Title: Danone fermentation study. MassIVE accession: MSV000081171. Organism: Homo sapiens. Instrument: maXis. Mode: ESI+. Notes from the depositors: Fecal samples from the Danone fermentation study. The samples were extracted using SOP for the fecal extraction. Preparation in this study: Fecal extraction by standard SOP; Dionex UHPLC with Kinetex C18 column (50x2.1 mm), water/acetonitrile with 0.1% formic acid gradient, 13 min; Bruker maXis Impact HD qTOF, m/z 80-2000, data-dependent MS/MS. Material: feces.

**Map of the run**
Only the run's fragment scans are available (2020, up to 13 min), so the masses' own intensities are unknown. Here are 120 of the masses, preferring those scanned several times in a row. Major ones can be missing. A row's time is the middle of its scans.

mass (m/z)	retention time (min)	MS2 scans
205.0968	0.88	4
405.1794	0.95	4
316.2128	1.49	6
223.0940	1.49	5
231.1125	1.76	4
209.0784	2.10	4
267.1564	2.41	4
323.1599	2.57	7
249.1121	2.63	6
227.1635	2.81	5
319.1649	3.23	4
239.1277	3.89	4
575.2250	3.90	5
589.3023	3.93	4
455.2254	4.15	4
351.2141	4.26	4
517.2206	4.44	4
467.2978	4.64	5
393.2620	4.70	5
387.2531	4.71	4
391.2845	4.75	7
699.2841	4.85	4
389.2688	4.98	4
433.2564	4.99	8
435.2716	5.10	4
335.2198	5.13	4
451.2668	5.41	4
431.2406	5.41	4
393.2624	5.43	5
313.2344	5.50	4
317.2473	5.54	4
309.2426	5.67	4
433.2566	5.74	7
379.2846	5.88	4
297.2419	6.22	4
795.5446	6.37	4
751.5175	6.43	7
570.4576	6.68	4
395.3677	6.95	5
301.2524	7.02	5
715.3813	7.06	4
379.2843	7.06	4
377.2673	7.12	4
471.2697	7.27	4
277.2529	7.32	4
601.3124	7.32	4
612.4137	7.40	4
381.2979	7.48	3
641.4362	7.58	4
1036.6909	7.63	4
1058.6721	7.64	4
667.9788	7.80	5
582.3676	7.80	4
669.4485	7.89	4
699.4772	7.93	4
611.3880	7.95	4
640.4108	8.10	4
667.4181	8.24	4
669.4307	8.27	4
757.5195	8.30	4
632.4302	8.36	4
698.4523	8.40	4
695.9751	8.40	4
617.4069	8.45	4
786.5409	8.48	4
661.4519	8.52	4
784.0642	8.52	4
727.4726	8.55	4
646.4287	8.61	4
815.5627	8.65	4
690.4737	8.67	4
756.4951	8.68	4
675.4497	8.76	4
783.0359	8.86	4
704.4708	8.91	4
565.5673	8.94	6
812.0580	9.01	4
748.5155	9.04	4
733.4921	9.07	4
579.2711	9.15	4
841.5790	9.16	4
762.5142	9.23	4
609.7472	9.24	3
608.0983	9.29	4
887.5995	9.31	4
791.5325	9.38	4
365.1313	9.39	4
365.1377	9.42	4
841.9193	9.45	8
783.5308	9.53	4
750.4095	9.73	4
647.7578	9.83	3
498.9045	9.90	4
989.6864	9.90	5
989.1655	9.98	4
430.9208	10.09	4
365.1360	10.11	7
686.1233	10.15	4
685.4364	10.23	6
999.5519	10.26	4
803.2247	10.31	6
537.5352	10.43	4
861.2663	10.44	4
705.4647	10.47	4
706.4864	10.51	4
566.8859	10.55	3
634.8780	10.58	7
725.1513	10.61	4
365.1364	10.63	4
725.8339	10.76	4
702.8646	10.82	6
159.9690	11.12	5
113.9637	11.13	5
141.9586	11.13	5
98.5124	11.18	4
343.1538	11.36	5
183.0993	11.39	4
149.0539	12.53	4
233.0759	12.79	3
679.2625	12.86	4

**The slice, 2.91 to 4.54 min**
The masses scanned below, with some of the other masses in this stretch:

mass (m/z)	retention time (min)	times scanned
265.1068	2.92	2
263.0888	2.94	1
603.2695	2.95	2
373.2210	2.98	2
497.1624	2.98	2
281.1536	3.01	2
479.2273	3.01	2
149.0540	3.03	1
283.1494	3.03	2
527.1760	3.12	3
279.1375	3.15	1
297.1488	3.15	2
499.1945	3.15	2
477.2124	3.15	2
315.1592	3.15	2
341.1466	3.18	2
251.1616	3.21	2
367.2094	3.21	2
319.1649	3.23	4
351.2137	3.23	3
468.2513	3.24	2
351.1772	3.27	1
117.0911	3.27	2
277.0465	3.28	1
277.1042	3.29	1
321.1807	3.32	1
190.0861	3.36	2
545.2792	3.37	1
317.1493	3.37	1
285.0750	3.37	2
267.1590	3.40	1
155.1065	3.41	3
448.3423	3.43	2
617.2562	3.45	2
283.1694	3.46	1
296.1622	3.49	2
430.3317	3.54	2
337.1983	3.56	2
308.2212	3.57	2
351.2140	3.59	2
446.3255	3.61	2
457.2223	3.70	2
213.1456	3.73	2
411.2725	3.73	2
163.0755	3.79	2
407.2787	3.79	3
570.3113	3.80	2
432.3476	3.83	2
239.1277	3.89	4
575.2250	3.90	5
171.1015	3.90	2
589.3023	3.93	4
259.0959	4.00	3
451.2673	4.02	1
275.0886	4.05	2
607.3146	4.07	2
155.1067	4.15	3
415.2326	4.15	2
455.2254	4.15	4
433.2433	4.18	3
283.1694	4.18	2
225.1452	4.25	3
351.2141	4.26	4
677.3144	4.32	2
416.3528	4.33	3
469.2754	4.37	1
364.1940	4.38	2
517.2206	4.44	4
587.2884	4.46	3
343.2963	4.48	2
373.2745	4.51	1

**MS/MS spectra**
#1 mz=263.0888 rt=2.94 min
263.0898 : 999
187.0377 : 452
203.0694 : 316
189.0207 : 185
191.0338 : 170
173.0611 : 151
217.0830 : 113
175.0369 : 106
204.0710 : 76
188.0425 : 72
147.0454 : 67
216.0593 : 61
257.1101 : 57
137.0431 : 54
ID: Best ion formula, uncertain: C12H16NaO5+.

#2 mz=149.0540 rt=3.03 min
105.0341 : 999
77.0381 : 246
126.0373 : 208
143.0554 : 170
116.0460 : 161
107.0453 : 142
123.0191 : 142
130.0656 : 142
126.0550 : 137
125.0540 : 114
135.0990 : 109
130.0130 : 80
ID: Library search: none. Formula: undetermined.

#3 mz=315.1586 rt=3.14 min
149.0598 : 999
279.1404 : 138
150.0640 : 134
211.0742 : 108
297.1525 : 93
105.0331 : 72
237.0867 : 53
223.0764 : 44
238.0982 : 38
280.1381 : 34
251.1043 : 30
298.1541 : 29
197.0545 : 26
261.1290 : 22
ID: C19H23O4+; most likely C19H22O4 as [M+H]+. No structure assigned. This scan alone may not settle the call.
Peak assignments: m/z 211.0742 C14H11O2+; m/z 149.0598 C9H9O2+; m/z 105.0331 C7H5O+
Possible structures for C19H22O4 [M+H]+ (probability): Oc1ccc2cc1-c1cc(ccc1O)CCC(O)CC(O)CC2 (25%); something else (75%)

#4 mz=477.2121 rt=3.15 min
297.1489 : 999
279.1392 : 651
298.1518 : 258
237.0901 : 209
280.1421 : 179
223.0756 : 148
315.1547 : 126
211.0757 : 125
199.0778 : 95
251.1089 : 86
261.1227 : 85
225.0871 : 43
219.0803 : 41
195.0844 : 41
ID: Best ion formula, uncertain: C25H33O9+. This scan alone may not settle the call.
Peak assignments: m/z 297.1489 C19H21O3+; m/z 237.0901 C16H13O2+; m/z 223.0756 C15H11O2+; m/z 219.0803 C16H11O+; m/z 211.0757 C14H11O2+

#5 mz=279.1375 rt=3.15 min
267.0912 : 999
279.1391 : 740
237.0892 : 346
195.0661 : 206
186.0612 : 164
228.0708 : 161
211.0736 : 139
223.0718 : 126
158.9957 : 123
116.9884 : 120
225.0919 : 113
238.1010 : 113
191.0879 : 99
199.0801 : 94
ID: Composition C19H19O2+; not identified further. This scan alone may not settle the call. Much of the strong signal is not assigned to this ion.

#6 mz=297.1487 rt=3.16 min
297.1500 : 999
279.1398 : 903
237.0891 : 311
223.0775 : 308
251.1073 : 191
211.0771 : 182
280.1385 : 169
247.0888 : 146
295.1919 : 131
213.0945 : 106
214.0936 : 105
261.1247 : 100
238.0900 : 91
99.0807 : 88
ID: Elutes with scan 3, and together they fit one molecule, C19H22O4, as [M+H]+ there and [M+H-H2O]+ here. So this ion is probably C19H21O3+.

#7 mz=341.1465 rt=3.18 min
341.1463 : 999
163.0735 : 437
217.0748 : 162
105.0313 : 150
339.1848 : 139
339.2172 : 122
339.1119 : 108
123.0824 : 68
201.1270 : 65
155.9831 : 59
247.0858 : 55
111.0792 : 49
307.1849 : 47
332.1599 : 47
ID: Best ion formula, uncertain: C17H22N2NaO4+. This ion alone may not settle the call.

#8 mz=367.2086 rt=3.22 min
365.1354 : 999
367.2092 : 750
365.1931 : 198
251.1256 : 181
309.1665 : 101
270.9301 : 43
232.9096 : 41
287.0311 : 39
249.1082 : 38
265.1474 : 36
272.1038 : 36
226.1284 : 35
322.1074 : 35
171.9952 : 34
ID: Best ion formula, uncertain: C18H32NaO6+. This scan alone may not settle the call.

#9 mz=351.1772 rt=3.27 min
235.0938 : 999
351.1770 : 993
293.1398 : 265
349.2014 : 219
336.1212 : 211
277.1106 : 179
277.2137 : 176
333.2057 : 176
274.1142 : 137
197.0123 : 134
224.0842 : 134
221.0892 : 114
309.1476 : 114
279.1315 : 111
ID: Best ion formula, uncertain: C17H28NaO6+.

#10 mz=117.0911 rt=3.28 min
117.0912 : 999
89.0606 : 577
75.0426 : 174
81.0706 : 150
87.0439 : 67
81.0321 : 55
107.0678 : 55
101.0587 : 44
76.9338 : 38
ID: Composition C6H13O2+; not identified further. This scan alone may not settle the call.

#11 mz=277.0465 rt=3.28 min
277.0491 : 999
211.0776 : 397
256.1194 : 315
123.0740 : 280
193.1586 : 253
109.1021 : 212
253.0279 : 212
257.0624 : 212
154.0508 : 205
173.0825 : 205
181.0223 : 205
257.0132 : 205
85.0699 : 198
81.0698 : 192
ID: Best ion formula, uncertain: C15H10NaO4+. This ion alone may not settle the call.

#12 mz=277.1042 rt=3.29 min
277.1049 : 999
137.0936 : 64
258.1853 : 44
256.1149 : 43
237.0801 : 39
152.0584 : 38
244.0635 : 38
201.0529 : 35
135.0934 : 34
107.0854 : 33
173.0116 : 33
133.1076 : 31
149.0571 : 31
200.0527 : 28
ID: Composition C13H18NaO5+; not identified further. This ion alone may not settle the call.

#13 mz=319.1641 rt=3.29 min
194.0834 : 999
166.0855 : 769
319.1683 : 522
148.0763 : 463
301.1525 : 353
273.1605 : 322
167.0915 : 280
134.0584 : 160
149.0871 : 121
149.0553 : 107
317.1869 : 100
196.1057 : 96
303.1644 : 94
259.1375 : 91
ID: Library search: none. Candidate ion formulas, none certain: C17H23N2O4+, score 0.57. The first would be C17H22N2O4 as [M+H]+. Under C17H23N2O4+: assigned product ions: 273.1605 C16H21N2O2+, 166.0855 C9H12NO2+, 149.0553 C4H9N2O4+, 148.0763 C9H10NO+. Losses from the precursor: H2O to 301.1525.

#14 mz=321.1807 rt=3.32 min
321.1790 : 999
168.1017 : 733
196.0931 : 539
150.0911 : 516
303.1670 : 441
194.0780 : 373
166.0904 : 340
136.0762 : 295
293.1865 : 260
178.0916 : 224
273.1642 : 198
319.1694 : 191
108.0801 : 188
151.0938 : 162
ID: C17H25N2O4+; most likely C17H24N2O4 as [M+H]+. No structure assigned.

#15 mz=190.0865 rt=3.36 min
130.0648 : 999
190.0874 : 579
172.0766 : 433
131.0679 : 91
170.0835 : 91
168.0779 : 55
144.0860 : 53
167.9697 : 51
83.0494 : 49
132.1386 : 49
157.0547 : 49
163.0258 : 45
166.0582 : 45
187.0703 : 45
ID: C11H12NO2+; most likely C11H11NO2 as [M+H]+. No structure assigned.
Peak assignments: m/z 190.0874 precursor; m/z 130.0648 C9H8N+ (loss of C2H4O2); m/z 83.0494 C5H7O+
Possible structures for C11H11NO2 [M+H]+ (probability): Indole-3-propionic acid, O=C(O)CCc1c[nH]c2ccccc12 (19%); something else (81%)

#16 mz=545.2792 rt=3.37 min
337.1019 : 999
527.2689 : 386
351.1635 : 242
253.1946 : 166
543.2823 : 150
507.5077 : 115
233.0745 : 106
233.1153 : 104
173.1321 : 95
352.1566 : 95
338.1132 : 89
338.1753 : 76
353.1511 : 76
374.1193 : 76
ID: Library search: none. Formula: undetermined. Losses from the precursor: H2O to 527.2689. By mass alone: 173.1321 C13H17+.

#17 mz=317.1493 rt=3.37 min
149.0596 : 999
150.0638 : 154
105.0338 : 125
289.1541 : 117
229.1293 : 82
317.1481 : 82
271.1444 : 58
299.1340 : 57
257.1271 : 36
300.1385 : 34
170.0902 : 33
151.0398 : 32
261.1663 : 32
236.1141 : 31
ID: C17H21N2O4+; most likely C17H20N2O4 as [M+H]+. No structure assigned.
Peak assignments: m/z 317.1481 precursor; m/z 289.1541 C16H21N2O3+ (loss of CO); m/z 271.1444 C16H19N2O2+ (loss of CH2O2); m/z 149.0596 C9H9O2+; m/z 105.0338 C7H5O+

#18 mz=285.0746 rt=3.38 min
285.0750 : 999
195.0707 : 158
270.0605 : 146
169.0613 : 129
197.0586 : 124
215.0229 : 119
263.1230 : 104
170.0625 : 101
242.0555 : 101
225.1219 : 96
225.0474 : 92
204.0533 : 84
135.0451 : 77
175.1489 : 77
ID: Composition C16H13O5+; not identified further. This scan alone may not settle the call.

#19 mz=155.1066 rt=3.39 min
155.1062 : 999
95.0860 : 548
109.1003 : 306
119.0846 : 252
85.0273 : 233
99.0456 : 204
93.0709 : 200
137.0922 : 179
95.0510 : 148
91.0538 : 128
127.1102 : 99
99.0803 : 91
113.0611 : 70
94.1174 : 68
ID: C9H15O2+; most likely C9H14O2 as [M+H]+. No structure assigned. This scan alone may not settle the call.
Peak assignments: m/z 155.1062 precursor; m/z 119.0846 C9H11+ (loss of 2 H2O); m/z 109.1003 C8H13+ (loss of CH2O2); m/z 99.0803 C6H11O+ (loss of C3H4O); m/z 95.0860 C7H11+ (loss of C2H4O2); m/z 91.0538 C7H7+; m/z 85.0273 C4H5O2+ (loss of C5H10)
Possible structures for C9H14O2 [M+H]+ (probability): Octahydrocoumarin, trans-(-)-, O=C1CCC2CCCCC2O1 (30%); 5-pent-1-enyloxolan-2-one, CCCC=CC1CCC(=O)O1 (16%); 5-(3-methylbut-1-enyl)oxolan-2-one, CC(C)C=CC1CCC(=O)O1 (4%); 5-(2,2-dimethylcyclopropyl)oxolan-2-one, CC1(C)CC1C1CCC(=O)O1 (3%); something else (47%)

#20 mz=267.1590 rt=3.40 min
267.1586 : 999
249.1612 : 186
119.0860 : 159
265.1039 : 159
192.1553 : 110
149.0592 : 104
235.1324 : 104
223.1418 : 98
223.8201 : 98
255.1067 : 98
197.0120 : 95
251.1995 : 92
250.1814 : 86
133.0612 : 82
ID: Best ion formula, uncertain: C15H23O4+.

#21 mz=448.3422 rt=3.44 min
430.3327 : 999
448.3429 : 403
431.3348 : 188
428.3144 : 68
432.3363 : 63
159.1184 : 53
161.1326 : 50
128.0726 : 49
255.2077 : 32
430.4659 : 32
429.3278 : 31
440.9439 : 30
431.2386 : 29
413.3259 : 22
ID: Composition C27H46NO4+; not identified further. This scan alone may not settle the call.
Peak assignments: m/z 448.3429 precursor; m/z 430.3327 C27H44NO3+ (loss of H2O); m/z 161.1326 C12H17+

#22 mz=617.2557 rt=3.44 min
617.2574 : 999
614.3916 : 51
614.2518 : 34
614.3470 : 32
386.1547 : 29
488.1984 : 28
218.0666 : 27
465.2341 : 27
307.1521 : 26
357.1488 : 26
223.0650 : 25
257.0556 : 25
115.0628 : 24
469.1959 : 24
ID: Best ion formula, uncertain: C30H42NaO12+. This scan alone may not settle the call.

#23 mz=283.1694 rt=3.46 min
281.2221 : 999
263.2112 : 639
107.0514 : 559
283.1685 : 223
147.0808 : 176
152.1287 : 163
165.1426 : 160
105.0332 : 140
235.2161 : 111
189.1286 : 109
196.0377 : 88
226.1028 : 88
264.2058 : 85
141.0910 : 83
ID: Best ion formula, uncertain: C19H23O2+. This scan alone may not settle the call. Much of the strong signal is not assigned to this ion.

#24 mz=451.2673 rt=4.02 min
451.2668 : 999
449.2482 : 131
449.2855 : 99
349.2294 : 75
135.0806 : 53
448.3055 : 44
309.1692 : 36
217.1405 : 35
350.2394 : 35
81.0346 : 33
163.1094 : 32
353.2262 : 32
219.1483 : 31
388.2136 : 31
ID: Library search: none. Formula: undetermined. By mass alone: 135.0806 C9H11O+.

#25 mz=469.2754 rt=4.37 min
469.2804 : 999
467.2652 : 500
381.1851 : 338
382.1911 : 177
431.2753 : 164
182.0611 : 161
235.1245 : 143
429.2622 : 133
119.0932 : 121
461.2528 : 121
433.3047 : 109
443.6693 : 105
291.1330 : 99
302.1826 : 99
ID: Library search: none. Formula: undetermined.

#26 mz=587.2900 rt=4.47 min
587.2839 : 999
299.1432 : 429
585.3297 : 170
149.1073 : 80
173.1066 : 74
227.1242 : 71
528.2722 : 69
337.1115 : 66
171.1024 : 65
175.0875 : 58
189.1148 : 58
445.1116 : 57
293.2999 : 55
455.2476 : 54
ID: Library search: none. Formula: undetermined. Losses from the precursor: C5H8O4 to 455.2476. By mass alone: 173.1066 C11H13N2+, 149.1073 C9H13N2+.

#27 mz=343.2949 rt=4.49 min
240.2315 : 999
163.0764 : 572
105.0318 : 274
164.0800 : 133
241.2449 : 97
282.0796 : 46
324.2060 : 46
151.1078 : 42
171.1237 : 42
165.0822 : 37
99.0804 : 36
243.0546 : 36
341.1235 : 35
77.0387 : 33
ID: Best ion formula, uncertain: C19H39N2O3+. This scan alone may not settle the call.
Peak assignments: m/z 240.2315 C15H30NO+; m/z 151.1078 C5H15N2O3+

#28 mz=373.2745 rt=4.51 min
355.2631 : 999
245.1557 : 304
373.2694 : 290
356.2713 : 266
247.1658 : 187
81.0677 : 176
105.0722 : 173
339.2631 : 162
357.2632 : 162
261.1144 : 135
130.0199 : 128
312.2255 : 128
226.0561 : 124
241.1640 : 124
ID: Best ion formula, uncertain: C24H37O3+.

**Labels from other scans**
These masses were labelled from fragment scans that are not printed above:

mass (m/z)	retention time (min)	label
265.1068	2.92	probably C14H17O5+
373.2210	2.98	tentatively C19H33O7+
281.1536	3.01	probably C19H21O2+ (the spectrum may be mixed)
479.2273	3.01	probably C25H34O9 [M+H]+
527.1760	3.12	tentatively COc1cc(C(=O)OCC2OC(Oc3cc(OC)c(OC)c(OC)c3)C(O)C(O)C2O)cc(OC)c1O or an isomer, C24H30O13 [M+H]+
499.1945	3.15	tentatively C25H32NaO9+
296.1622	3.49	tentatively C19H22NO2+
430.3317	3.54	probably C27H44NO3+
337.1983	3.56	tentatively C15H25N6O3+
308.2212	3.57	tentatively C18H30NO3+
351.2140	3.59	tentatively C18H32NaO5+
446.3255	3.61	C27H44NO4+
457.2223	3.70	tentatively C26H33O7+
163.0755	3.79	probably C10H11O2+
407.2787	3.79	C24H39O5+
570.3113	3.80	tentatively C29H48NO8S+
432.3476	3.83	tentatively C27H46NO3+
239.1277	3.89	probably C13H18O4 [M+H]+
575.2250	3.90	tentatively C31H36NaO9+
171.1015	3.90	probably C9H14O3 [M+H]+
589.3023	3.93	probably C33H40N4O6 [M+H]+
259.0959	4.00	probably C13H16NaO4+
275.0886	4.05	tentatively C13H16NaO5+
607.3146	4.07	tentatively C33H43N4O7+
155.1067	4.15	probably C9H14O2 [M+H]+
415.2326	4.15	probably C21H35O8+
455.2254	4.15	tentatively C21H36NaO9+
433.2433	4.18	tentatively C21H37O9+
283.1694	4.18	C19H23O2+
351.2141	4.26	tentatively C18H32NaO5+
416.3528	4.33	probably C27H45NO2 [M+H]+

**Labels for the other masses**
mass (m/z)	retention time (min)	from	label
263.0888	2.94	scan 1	tentatively C12H16NaO5+
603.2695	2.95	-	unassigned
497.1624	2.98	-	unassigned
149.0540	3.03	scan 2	unassigned
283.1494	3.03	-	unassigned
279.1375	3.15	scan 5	probably C19H19O2+ (the spectrum may be mixed)
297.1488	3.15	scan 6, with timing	probably [M+H-H2O]+ of the molecule that gives 315.1592 (C19H22O4)
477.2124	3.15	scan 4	tentatively C25H33O9+
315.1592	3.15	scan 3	probably C19H22O4 [M+H]+
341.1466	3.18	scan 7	tentatively C17H22N2NaO4+
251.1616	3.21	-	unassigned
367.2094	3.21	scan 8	tentatively C18H32NaO6+
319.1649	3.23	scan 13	unassigned
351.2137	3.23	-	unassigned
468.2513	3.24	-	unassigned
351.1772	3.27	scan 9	tentatively C17H28NaO6+
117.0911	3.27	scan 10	probably C6H13O2+
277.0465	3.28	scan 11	tentatively C15H10NaO4+
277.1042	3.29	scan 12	probably C13H18NaO5+
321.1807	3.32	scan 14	probably C17H24N2O4 [M+H]+
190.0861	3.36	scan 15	probably C11H11NO2 [M+H]+
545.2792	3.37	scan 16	unassigned
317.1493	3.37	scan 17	probably C17H20N2O4 [M+H]+
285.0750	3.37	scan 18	probably C16H13O5+
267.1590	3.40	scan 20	tentatively C15H23O4+
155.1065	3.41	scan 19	probably C9H14O2 [M+H]+
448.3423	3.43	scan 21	probably C27H46NO4+
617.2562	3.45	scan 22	tentatively C30H42NaO12+
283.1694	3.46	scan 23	tentatively C19H23O2+ (the spectrum may be mixed)
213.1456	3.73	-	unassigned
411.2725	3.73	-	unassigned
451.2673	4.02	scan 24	unassigned
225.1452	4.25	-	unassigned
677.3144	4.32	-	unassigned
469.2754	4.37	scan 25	unassigned
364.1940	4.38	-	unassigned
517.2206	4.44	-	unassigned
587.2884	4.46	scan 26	unassigned
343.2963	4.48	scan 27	tentatively C19H39N2O3+
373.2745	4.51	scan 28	tentatively C24H37O3+

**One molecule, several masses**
- At 3.15 min, 2 masses probably come from one molecule, C19H22O4: 315.1592 [M+H]+ and 297.1488 [M+H-H2O]+.